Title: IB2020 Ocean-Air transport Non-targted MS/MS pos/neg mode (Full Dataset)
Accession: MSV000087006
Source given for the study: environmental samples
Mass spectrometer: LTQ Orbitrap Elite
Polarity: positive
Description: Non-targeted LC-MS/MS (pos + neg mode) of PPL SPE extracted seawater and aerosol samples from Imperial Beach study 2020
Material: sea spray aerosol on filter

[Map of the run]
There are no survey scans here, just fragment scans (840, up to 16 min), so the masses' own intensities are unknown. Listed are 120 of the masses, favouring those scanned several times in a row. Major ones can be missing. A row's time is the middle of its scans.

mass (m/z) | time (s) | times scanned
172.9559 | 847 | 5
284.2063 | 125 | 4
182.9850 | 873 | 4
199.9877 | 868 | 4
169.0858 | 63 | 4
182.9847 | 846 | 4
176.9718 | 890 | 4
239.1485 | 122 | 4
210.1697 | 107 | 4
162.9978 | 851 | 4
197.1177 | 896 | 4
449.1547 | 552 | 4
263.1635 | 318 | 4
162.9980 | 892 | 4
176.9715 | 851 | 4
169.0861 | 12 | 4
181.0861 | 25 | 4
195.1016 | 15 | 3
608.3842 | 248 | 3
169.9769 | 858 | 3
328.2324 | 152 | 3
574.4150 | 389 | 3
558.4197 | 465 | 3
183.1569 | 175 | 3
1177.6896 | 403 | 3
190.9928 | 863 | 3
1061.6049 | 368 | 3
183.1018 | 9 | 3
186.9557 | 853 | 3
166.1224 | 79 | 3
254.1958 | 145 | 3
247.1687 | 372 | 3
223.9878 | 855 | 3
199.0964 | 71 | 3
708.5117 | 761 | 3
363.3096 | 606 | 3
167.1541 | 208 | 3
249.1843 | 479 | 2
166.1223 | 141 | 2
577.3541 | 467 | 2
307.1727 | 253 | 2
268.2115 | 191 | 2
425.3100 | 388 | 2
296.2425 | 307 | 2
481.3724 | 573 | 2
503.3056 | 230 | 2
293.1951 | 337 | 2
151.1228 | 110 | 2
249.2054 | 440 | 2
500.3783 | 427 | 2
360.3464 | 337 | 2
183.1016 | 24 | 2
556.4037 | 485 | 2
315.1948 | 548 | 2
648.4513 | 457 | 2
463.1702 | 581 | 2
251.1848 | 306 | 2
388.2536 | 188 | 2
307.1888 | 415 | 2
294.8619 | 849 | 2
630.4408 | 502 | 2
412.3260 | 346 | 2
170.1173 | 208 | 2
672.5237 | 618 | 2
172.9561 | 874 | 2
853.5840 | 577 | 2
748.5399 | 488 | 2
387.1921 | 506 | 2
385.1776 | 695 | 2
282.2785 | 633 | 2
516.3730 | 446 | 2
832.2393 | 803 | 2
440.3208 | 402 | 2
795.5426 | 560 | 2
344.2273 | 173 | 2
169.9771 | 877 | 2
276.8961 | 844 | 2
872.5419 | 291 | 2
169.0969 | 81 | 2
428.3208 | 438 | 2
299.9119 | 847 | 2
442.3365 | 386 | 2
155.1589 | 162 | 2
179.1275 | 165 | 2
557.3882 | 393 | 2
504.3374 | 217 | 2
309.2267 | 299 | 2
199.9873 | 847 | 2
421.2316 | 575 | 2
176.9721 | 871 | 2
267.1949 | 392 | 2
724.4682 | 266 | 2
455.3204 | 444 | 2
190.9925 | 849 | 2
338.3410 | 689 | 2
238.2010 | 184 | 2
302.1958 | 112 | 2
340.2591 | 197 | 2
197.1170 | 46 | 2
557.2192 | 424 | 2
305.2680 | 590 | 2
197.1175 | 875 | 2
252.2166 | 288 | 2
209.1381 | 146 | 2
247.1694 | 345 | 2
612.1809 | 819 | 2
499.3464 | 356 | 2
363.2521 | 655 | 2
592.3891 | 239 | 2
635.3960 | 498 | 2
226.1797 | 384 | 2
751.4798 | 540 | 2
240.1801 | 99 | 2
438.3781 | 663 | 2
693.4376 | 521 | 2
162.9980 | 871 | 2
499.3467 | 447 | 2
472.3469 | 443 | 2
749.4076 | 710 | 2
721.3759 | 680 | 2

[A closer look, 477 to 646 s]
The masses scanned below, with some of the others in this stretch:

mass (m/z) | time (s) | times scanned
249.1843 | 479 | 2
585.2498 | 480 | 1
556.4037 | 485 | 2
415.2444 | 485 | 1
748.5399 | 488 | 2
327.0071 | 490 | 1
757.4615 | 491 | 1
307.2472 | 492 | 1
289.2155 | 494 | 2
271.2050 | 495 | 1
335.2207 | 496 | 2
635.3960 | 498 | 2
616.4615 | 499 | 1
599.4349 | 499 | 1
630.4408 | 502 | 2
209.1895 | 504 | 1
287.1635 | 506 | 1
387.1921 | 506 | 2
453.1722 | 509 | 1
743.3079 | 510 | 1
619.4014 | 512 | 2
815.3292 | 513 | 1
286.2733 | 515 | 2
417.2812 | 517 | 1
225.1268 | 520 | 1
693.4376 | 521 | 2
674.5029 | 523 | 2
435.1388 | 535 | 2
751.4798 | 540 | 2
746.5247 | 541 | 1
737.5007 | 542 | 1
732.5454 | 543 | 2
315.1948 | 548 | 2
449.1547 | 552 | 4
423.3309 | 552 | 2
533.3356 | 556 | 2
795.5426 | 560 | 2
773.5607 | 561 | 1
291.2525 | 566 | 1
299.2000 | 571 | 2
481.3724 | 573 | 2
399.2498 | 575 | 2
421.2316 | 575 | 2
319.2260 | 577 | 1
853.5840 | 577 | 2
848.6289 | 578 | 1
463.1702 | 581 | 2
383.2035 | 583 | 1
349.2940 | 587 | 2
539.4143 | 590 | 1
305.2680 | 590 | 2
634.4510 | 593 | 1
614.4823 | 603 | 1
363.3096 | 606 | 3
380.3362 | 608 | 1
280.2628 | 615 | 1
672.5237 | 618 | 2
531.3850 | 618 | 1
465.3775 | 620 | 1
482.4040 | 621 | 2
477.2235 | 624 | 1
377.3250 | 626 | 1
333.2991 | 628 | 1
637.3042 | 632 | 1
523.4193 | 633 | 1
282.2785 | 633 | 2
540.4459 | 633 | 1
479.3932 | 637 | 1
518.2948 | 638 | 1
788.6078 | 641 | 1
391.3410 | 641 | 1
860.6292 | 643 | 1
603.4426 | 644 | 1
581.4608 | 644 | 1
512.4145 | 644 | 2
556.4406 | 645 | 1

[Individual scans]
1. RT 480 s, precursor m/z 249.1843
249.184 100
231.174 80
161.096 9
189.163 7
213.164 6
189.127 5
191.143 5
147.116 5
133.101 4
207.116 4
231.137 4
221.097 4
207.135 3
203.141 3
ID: C16H25O2+; most likely C16H24O2 as [M+H]+. No structure assigned.
Structure candidates for C16H24O2 [M+H]+, most likely first: CC1=C2CC3CC(CO)C(C)C2(CC1=O)C3(C)C, p=0.08; CCC12CCC3=C(C)C(=O)CCC3C1CCC2O, p=0.03; C=C1CC2(C)CC3C(C(C)(C)O)CC(C)(C2=O)C13, p=0.03; other, p=0.86
Peak assignments: m/z 133.101 C10H13+; m/z 147.116 C11H15+; m/z 161.096 C11H13O+; m/z 189.127 C13H17O+; m/z 189.163 C14H21+; m/z 191.143 C13H19O+; m/z 203.141 C14H19O+; m/z 213.164 C16H21+; m/z 231.174 C16H23O+; m/z 249.184 C16H25O2+ (precursor)

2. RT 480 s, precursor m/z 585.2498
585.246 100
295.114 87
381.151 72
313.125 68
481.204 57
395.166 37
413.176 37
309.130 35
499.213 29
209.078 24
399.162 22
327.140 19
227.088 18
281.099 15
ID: Formula candidates: C26H42NaO13+, score 0.35.

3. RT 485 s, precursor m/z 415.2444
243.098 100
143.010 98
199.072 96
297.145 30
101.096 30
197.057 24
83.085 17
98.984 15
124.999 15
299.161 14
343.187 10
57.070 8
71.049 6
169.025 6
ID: C18H40O8P+; most likely C18H39O8P as [M+H]+. No structure assigned.
Peak assignments: m/z 57.070 C4H9+; m/z 71.049 C4H7O+; m/z 83.085 C6H11+; m/z 98.984 H4O4P+; m/z 101.096 C6H13O+; m/z 124.999 C2H6O4P+; m/z 143.010 C2H8O5P+; m/z 169.025 C4H10O5P+; m/z 197.057 C6H14O5P+; m/z 199.072 C6H16O5P+; m/z 243.098 C8H20O6P+; m/z 297.145 C12H26O6P+; m/z 299.161 C12H28O6P+; m/z 343.187 C14H32O7P+

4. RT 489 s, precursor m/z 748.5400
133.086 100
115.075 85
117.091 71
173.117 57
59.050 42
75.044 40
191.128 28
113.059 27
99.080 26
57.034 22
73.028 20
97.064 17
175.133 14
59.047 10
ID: C36H78NO14+; most likely C36H74O14 as [M+NH4]+. No structure assigned.
Peak assignments: m/z 57.034 C3H5O+; m/z 59.050 C3H7O+; m/z 73.028 C3H5O2+; m/z 75.044 C3H7O2+; m/z 97.064 C6H9O+; m/z 99.080 C6H11O+; m/z 113.059 C6H9O2+; m/z 115.075 C6H11O2+; m/z 117.091 C6H13O2+; m/z 133.086 C6H13O3+; m/z 173.117 C9H17O3+; m/z 175.133 C9H19O3+; m/z 191.128 C9H19O4+

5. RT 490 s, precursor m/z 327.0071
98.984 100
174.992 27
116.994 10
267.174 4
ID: Best ion formula, uncertain: C9H19Cl3O4P+.

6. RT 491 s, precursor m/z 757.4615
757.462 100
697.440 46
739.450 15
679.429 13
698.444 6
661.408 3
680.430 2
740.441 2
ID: Best ion formula, uncertain: C42H65N2O10+. A better scan would help confirm this.
Peak assignments: m/z 661.408 C41H57O7+; m/z 679.429 C40H59N2O7+; m/z 697.440 C40H61N2O8+; m/z 739.450 C42H63N2O9+; m/z 757.462 C42H65N2O10+ (precursor)

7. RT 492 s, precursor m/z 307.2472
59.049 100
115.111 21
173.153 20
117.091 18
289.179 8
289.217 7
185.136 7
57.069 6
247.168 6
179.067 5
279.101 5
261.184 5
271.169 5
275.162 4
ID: C16H35O5+; most likely C16H34O5 as [M+H]+. No structure assigned. A better scan would help confirm this.
Peak assignments: m/z 57.069 C4H9+; m/z 59.049 C3H7O+; m/z 115.111 C7H15O+; m/z 117.091 C6H13O2+; m/z 173.153 C10H21O2+

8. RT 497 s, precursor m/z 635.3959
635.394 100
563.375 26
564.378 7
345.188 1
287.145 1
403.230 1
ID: Best ion formula, uncertain: C30H60NaO12+. This ion alone may not settle the call.
Peak assignments: m/z 287.145 C12H24NaO6+; m/z 345.188 C15H30NaO7+; m/z 563.375 C27H56NaO10+; m/z 635.394 C30H60NaO12+ (precursor)

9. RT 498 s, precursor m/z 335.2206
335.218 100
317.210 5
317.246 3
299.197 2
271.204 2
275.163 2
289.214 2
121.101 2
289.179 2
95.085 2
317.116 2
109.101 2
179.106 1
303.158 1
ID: Losses from the precursor: H2O to 317.210, CH2O2 to 289.214, C2H6O to 289.179, CH2O2 + H2O to 271.204. Small ions: 121.101 C9H13+, 109.101 C8H13+, 95.085 C7H11+.

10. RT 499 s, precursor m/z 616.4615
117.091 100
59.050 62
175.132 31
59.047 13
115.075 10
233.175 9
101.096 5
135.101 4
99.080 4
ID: [M+NH4]+ of C30H62O11; best candidate, uncertain: PPG (10), CC(O)COC(C)COC(C)COC(C)COC(C)COC(C)COC(C)COC(C)COC(C)COC(C)CO.
Structure candidates for C30H62O11 [M+NH4]+, most likely first: PPG (10), CC(O)COC(C)COC(C)COC(C)COC(C)COC(C)COC(C)COC(C)COC(C)COC(C)CO, p=0.65; CC(O)COC(C)COC(C)COC(C)COC(C)COCC(C)OCC(C)OCC(C)OCC(C)OCC(C)O, p=0.07; other, p=0.28
Peak assignments: m/z 59.050 C3H7O+; m/z 99.080 C6H11O+; m/z 101.096 C6H13O+; m/z 115.075 C6H11O2+; m/z 117.091 C6H13O2+; m/z 135.101 C6H15O3+; m/z 175.132 C9H19O3+; m/z 233.175 C12H25O4+

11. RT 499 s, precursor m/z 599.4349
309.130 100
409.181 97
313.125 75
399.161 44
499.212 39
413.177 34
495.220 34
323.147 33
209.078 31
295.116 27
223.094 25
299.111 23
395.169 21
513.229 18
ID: Best ion formula, uncertain: C30H63O11+. A better scan would help confirm this.

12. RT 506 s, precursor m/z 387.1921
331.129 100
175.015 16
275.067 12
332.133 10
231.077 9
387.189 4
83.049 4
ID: Best ion formula, uncertain: C21H32KO4+. This ion alone may not settle the call.
Peak assignments: m/z 175.015 C8H8KO2+; m/z 231.077 C12H16KO2+; m/z 275.067 C13H16KO4+; m/z 331.129 C17H24KO4+; m/z 387.189 C21H32KO4+ (precursor)

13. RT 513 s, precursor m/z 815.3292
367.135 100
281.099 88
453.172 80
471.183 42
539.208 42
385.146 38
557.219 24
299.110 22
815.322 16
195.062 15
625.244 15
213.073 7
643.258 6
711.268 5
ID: Likely CC(O)CC(=O)OC(C)CC(=O)OC(C)CC(=O)OC(C)CC(=O)OC(C)CC(=O)OC(C)CC(=O)OC(C)CC(=O)OC(C)CC(=O)OC(C)CC(=O)O (C36H56O19, [M+Na]+).
Structure candidates for C36H56O19 [M+Na]+, most likely first: CC(O)CC(=O)OC(C)CC(=O)OC(C)CC(=O)OC(C)CC(=O)OC(C)CC(=O)OC(C)CC(=O)OC(C)CC(=O)OC(C)CC(=O)OC(C)CC(=O)O, p=0.79; other, p=0.21
Peak assignments: m/z 195.062 C8H12NaO4+; m/z 213.073 C8H14NaO5+; m/z 281.099 C12H18NaO6+; m/z 299.110 C12H20NaO7+; m/z 367.135 C16H24NaO8+; m/z 385.146 C16H26NaO9+; m/z 453.172 C20H30NaO10+; m/z 471.183 C20H32NaO11+; m/z 539.208 C24H36NaO12+; m/z 625.244 C28H42NaO14+; m/z 643.258 C30H43O15+; m/z 815.322 C36H56NaO19+ (precursor)

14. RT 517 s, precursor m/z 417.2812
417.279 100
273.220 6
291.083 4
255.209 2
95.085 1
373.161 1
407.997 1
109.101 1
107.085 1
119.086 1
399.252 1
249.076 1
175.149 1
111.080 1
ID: C20H42NaO7+; most likely C20H42O7 as [M+Na]+. No structure assigned. This ion alone may not settle the call.
Peak assignments: m/z 95.085 C7H11+; m/z 107.085 C8H11+; m/z 109.101 C8H13+; m/z 111.080 C7H11O+; m/z 119.086 C9H11+; m/z 273.220 C19H29O+; m/z 417.279 C20H42NaO7+ (precursor)

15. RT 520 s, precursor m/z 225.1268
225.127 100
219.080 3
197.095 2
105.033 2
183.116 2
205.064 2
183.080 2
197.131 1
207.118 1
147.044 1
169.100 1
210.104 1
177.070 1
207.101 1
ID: Best ion formula, uncertain: C16H17O+.
Peak assignments: m/z 105.033 C7H5O+; m/z 169.100 C13H13+; m/z 177.070 C14H9+; m/z 183.080 C13H11O+; m/z 183.116 C14H15+; m/z 197.095 C14H13O+; m/z 197.131 C15H17+; m/z 210.104 C15H14O+•; m/z 225.127 C16H17O+ (precursor)

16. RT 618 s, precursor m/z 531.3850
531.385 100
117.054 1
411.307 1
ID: [M+Na]+ of C27H56O8; a weak lead is CCCCCCCCCCCCCOCCOCCOCCOCCOCCOCCOCCO or something close to it. Class: Organooxygen compounds. This ion alone may not settle the call.
Peak assignments: m/z 117.054 C5H9O3+; m/z 411.307 C22H44NaO5+; m/z 531.385 C27H56NaO8+ (precursor)

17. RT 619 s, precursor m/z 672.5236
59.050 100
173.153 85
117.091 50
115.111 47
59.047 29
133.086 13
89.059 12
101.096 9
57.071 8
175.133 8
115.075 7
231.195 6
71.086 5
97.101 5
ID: C34H74NO11+; most likely C34H70O11 as [M+NH4]+. No structure assigned.
Structure candidates for C34H70O11 [M+NH4]+, most likely first: CCCCOC(C)COC(C)COC(C)COC(C)COC(C)COC(C)COC(C)COC(C)COC(C)COC(C)CO, p=0.23; CCCCOCC(C)OCC(C)OCC(C)OCC(C)OCC(C)OCC(C)OCC(C)OCC(C)OCC(C)OCC(C)O (in silico), p=0.15; other, p=0.62
Peak assignments: m/z 57.071 C4H9+; m/z 59.050 C3H7O+; m/z 71.086 C5H11+; m/z 89.059 C4H9O2+; m/z 97.101 C7H13+; m/z 101.096 C6H13O+; m/z 115.075 C6H11O2+; m/z 115.111 C7H15O+; m/z 117.091 C6H13O2+; m/z 133.086 C6H13O3+; m/z 173.153 C10H21O2+; m/z 175.133 C9H19O3+; m/z 231.195 C13H27O3+

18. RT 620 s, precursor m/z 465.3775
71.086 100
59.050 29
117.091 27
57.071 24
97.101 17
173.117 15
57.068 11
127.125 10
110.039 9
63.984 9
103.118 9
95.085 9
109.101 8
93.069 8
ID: C25H53O7+; most likely C25H52O7 as [M+H]+. No structure assigned. A better scan would help confirm this.
Structure candidates for C25H52O7 [M+H]+, most likely first: CCCCCCCCCCCCCOCCOCCOCCOCCOCCOCCO, p=0.28; CCCCCCCCCCCCOCC(C)OCCOCCOCCOCCOCCO (in silico), p=0.03; CCCCCCCCCCCCOCCCOCCOCCOCCOCCOCCO (in silico), p=0.03; other, p=0.66
Peak assignments: m/z 71.086 C5H11+; m/z 93.069 C7H9+; m/z 95.085 C7H11+; m/z 97.101 C7H13+; m/z 109.101 C8H13+; m/z 117.091 C6H13O2+; m/z 173.117 C9H17O3+

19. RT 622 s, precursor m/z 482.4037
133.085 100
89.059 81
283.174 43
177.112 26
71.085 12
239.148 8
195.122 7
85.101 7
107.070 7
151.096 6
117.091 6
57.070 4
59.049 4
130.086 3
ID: Comes out with scan 18, and together they fit one molecule, C25H52O7, as [M+H]+ there and [M+NH4]+ here. So this ion is probably C25H56NO7+.
Structure candidates for C25H52O7 [M+NH4]+, most likely first: CCCCCCCCCCCCCOCCOCCOCCOCCOCCOCCO, p=0.27; CCCCCCCCCCCC(C)OCCOCCOCCOCCOCCOCCO (in silico), p=0.08; other, p=0.65
Peak assignments: m/z 71.085 C5H11+; m/z 85.101 C6H13+; m/z 107.070 C4H11O3+; m/z 117.091 C6H13O2+; m/z 151.096 C6H15O4+; m/z 195.122 C8H19O5+; m/z 239.148 C10H23O6+; m/z 283.174 C12H27O7+

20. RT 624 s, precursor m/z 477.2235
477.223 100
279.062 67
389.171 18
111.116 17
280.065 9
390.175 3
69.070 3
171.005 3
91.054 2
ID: [M+Na]+ of C27H34O6; a weak lead is CC(C)C(=O)OCC(C)(C)C(OC(=O)c1ccccc1C(=O)OCc1ccccc1)C(C)C or something close to it. Class: Benzene and substituted derivatives.
Peak assignments: m/z 69.070 C5H9+; m/z 111.116 C8H15+; m/z 279.062 C15H12NaO4+; m/z 389.171 C23H26NaO4+; m/z 477.223 C27H34NaO6+ (precursor)

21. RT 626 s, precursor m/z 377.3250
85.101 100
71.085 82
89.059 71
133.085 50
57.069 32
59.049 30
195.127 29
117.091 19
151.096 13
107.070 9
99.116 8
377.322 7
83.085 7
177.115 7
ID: [M+H]+ of C21H44O5; a weak lead is 2-[2-[2-(2-tridecoxyethoxy)ethoxy]ethoxy]ethanol, CCCCCCCCCCCCCOCCOCCOCCOCCO or something close to it.
Structure candidates for C21H44O5 [M+H]+, most likely first: 2-[2-[2-(2-tridecoxyethoxy)ethoxy]ethoxy]ethanol, CCCCCCCCCCCCCOCCOCCOCCOCCO, p=0.35; other, p=0.65
Peak assignments: m/z 57.069 C4H9+; m/z 59.049 C3H7O+; m/z 71.085 C5H11+; m/z 83.085 C6H11+; m/z 85.101 C6H13+; m/z 99.116 C7H15+; m/z 107.070 C4H11O3+; m/z 117.091 C6H13O2+; m/z 151.096 C6H15O4+; m/z 377.322 C21H45O5+ (precursor)

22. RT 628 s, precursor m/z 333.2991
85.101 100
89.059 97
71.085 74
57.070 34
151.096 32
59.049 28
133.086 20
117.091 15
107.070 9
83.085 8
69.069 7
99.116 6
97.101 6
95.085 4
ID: [M+H]+ of C19H40O4; a weak lead is 2-[2-(2-tridecoxyethoxy)ethoxy]ethanol, CCCCCCCCCCCCCOCCOCCOCCO or something close to it. Class: Organooxygen compounds.
Peak assignments: m/z 57.070 C4H9+; m/z 59.049 C3H7O+; m/z 69.069 C5H9+; m/z 71.085 C5H11+; m/z 83.085 C6H11+; m/z 85.101 C6H13+; m/z 95.085 C7H11+; m/z 97.101 C7H13+; m/z 99.116 C7H15+; m/z 107.070 C4H11O3+; m/z 117.091 C6H13O2+; m/z 151.096 C6H15O4+

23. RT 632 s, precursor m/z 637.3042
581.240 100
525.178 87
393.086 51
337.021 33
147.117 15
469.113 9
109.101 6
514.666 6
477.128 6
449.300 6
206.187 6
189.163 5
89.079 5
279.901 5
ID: [M+H]+ of C33H50O8P2; best candidate, uncertain: CC(C)(C)c1ccc(OP2(=O)OCC3(CO2)COP(=O)(Oc2ccc(C(C)(C)C)cc2C(C)(C)C)OC3)c(C(C)(C)C)c1. A better scan would help confirm this.
Structure candidates for C33H50O8P2 [M+H]+, most likely first: CC(C)(C)c1ccc(OP2(=O)OCC3(CO2)COP(=O)(Oc2ccc(C(C)(C)C)cc2C(C)(C)C)OC3)c(C(C)(C)C)c1, p=0.60; other, p=0.40
Peak assignments: m/z 109.101 C8H13+; m/z 147.117 C11H15+; m/z 189.163 C14H21+; m/z 393.086 C15H23O8P2+; m/z 525.178 C25H35O8P2+; m/z 581.240 C29H43O8P2+

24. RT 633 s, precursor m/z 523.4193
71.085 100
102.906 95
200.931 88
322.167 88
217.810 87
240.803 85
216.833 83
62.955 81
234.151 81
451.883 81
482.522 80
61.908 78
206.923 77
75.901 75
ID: Best ion formula, uncertain: C28H59O8+. A better scan would help confirm this.

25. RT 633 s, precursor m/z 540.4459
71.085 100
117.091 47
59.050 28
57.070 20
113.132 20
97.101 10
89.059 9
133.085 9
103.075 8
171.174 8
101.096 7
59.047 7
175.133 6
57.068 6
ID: [M+NH4]+ of C28H58O8; a weak lead is CCCCCCCCCCCCOCC(C)OCC(C)OCCOCCOCCOCCOCCO or something close to it.
Peak assignments: m/z 57.070 C4H9+; m/z 59.050 C3H7O+; m/z 71.085 C5H11+; m/z 97.101 C7H13+; m/z 101.096 C6H13O+; m/z 103.075 C5H11O2+; m/z 113.132 C8H17+; m/z 117.091 C6H13O2+; m/z 171.174 C11H23O+; m/z 175.133 C9H19O3+

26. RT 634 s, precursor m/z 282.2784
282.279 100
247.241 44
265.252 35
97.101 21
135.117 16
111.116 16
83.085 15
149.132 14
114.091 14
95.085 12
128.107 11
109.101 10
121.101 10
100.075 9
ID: A weak lead: FA 18:1 amide, C18H35NO, [M+H]+.
Peak assignments: m/z 83.085 C6H11+; m/z 95.085 C7H11+; m/z 97.101 C7H13+; m/z 100.075 C5H10NO+; m/z 109.101 C8H13+; m/z 111.116 C8H15+; m/z 114.091 C6H12NO+; m/z 121.101 C9H13+; m/z 128.107 C7H14NO+; m/z 135.117 C10H15+; m/z 149.132 C11H17+; m/z 247.241 C18H31+; m/z 265.252 C18H33O+; m/z 282.279 C18H36NO+ (precursor)

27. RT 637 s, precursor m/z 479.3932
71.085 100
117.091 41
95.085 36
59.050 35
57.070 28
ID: Best ion formula, uncertain: C26H55O7+.
Structure candidates for C26H54O7 [M+H]+, most likely first: CCCCCCCCOCC(C)OCC(C)OCC(C)OCC(C)OCC(C)OCC(C)O (in silico), p=0.12; CCCCCCCCOC(C)COC(C)COC(C)COC(C)COC(C)COC(C)CO, p=0.10; other, p=0.78
Peak assignments: m/z 57.070 C4H9+; m/z 59.050 C3H7O+; m/z 71.085 C5H11+; m/z 95.085 C7H11+; m/z 117.091 C6H13O2+

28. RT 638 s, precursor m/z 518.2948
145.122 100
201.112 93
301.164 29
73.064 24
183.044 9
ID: Best ion formula, uncertain: C25H44NO10+.
Structure candidates for C25H40O10 [M+NH4]+, most likely first: CC(C)C1OC(=O)C(C(C)C)OC(=O)C(C(C)C)OC(=O)C(C(C)C)OC(=O)C(C(C)C)OC1=O (in silico), p=0.16; other, p=0.84
Peak assignments: m/z 73.064 C4H9O+; m/z 145.122 C8H17O2+; m/z 183.044 C12H7O2+; m/z 201.112 C10H17O4+; m/z 301.164 C15H25O6+

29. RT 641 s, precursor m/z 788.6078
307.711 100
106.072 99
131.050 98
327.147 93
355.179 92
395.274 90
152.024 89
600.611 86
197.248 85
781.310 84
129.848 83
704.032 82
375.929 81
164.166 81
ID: Best ion formula, uncertain: C40H86NO13+. A better scan would help confirm this.

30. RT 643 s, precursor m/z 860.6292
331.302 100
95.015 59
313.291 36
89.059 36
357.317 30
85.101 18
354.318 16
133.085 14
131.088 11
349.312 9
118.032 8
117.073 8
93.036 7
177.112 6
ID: Best ion formula, uncertain: C43H90NO15+. This spectrum alone may not be enough to confirm it.

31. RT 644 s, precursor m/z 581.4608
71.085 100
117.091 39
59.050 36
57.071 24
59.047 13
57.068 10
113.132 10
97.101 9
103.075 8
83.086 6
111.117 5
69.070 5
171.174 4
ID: Best ion formula, uncertain: C31H65O9+.
Peak assignments: m/z 57.071 C4H9+; m/z 59.050 C3H7O+; m/z 69.070 C5H9+; m/z 71.085 C5H11+; m/z 83.086 C6H11+; m/z 97.101 C7H13+; m/z 103.075 C5H11O2+; m/z 111.117 C8H15+; m/z 113.132 C8H17+; m/z 117.091 C6H13O2+

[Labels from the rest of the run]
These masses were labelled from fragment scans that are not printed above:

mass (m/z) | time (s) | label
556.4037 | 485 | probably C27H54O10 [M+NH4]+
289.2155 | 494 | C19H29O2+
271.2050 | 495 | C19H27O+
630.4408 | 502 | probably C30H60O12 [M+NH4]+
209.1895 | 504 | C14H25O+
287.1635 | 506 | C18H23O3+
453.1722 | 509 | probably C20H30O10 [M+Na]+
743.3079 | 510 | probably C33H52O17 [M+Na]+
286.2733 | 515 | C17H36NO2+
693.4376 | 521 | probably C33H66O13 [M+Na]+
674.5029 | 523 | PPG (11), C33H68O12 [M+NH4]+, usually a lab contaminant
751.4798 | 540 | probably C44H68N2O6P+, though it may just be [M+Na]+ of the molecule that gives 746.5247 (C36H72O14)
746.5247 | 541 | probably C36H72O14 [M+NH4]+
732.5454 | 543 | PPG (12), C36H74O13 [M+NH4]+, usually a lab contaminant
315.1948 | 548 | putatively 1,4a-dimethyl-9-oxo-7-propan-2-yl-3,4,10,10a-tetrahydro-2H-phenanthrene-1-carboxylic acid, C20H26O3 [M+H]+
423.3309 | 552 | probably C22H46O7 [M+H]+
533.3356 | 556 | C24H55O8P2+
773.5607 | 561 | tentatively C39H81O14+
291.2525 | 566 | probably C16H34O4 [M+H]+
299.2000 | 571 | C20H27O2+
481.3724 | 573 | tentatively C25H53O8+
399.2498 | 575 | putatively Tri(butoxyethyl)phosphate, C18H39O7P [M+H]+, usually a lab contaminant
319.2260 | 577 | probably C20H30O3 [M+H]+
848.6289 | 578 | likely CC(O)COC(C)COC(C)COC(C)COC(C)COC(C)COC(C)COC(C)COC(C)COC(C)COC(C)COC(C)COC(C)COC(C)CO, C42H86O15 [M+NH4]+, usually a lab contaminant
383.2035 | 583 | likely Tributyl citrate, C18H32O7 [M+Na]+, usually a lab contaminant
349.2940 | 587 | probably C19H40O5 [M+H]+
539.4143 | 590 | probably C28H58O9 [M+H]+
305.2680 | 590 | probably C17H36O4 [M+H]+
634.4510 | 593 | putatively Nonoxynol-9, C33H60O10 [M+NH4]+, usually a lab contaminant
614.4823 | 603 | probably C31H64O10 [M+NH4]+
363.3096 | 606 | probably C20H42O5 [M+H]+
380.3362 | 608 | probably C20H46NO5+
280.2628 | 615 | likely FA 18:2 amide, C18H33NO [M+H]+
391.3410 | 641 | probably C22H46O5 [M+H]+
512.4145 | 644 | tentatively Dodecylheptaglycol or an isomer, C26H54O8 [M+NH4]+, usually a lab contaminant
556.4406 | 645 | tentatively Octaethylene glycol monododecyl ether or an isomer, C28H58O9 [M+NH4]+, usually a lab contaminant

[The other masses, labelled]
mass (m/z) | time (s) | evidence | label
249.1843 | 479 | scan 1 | probably C16H24O2 [M+H]+
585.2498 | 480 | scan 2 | unknown
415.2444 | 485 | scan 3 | probably C18H39O8P [M+H]+
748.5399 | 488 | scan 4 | probably C36H74O14 [M+NH4]+
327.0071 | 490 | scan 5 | tentatively C9H19Cl3O4P+
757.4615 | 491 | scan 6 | tentatively C42H65N2O10+
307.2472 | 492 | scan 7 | probably C16H34O5 [M+H]+
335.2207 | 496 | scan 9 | unknown
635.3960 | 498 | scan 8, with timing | probably [M+Na]+ of the molecule that gives 630.4408 (C30H60O12)
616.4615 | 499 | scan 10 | tentatively PPG (10), C30H62O11 [M+NH4]+, usually a lab contaminant
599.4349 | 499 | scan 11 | tentatively C30H63O11+
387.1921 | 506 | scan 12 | tentatively C21H32KO4+
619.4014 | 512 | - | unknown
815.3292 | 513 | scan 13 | likely CC(O)CC(=O)OC(C)CC(=O)OC(C)CC(=O)OC(C)CC(=O)OC(C)CC(=O)OC(C)CC(=O)OC(C)CC(=O)OC(C)CC(=O)OC(C)CC(=O)O, C36H56O19 [M+Na]+, usually a lab contaminant
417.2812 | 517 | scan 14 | probably C20H42O7 [M+Na]+
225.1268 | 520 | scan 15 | tentatively C16H17O+
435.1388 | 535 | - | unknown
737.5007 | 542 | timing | probably [M+Na]+ of the molecule that gives 732.5454 (PPG (12)), usually a lab contaminant
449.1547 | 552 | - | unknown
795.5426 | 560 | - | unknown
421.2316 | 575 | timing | probably [M+Na]+ of the molecule that gives 399.2498 (putatively Tri(butoxyethyl)phosphate), usually a lab contaminant
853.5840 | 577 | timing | probably [M+Na]+ of the molecule that gives 848.6289 (C42H86O15), usually a lab contaminant
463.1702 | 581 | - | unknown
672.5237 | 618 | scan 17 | probably C34H70O11 [M+NH4]+
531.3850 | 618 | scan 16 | tentatively CCCCCCCCCCCCCOCCOCCOCCOCCOCCOCCOCCO or an isomer, C27H56O8 [M+Na]+, usually a lab contaminant
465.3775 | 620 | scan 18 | probably C25H52O7 [M+H]+
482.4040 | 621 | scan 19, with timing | probably [M+NH4]+ of the molecule that gives 465.3775 (C25H52O7)
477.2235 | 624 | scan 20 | tentatively CC(C)C(=O)OCC(C)(C)C(OC(=O)c1ccccc1C(=O)OCc1ccccc1)C(C)C or an isomer, C27H34O6 [M+Na]+, usually a lab contaminant
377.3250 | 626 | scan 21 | tentatively 2-[2-[2-(2-tridecoxyethoxy)ethoxy]ethoxy]ethanol or an isomer, C21H44O5 [M+H]+, usually a lab contaminant
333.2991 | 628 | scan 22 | tentatively 2-[2-(2-tridecoxyethoxy)ethoxy]ethanol or an isomer, C19H40O4 [M+H]+, usually a lab contaminant
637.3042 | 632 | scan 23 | tentatively CC(C)(C)c1ccc(OP2(=O)OCC3(CO2)COP(=O)(Oc2ccc(C(C)(C)C)cc2C(C)(C)C)OC3)c(C(C)(C)C)c1, C33H50O8P2 [M+H]+, usually a lab contaminant
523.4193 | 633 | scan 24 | tentatively C28H59O8+
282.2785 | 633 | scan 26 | tentatively FA 18:1 amide, C18H35NO [M+H]+, usually a lab contaminant
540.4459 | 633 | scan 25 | tentatively CCCCCCCCCCCCOCC(C)OCC(C)OCCOCCOCCOCCOCCO or an isomer, C28H58O8 [M+NH4]+, usually a lab contaminant
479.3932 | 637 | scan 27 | tentatively C26H55O7+
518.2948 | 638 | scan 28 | tentatively C25H44NO10+
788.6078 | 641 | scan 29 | tentatively C40H86NO13+
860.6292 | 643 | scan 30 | tentatively C43H90NO15+
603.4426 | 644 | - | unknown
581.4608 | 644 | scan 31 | tentatively C31H65O9+

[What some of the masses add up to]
- At 502 s, 2 masses probably come from one molecule, C30H60O12: 630.4408 [M+NH4]+ and 635.3960 [M+Na]+.
- At 543 s, 2 masses probably come from one molecule, PPG (12) (C36H74O13), usually a lab contaminant: 732.5454 [M+NH4]+ and 737.5007 [M+Na]+.
- At 575 s, 2 masses probably come from one molecule, putatively Tri(butoxyethyl)phosphate (C18H39O7P), usually a lab contaminant: 399.2498 [M+H]+ and 421.2316 [M+Na]+.
- At 578 s, 2 masses probably come from one molecule, likely CC(O)COC(C)COC(C)COC(C)COC(C)COC(C)COC(C)COC(C)COC(C)COC(C)COC(C)COC(C)COC(C)COC(C)CO (C42H86O15), usually a lab contaminant: 848.6289 [M+NH4]+ and 853.5840 [M+Na]+.
- At 620 s, 2 masses probably come from one molecule, C25H52O7: 465.3775 [M+H]+ and 482.4040 [M+NH4]+.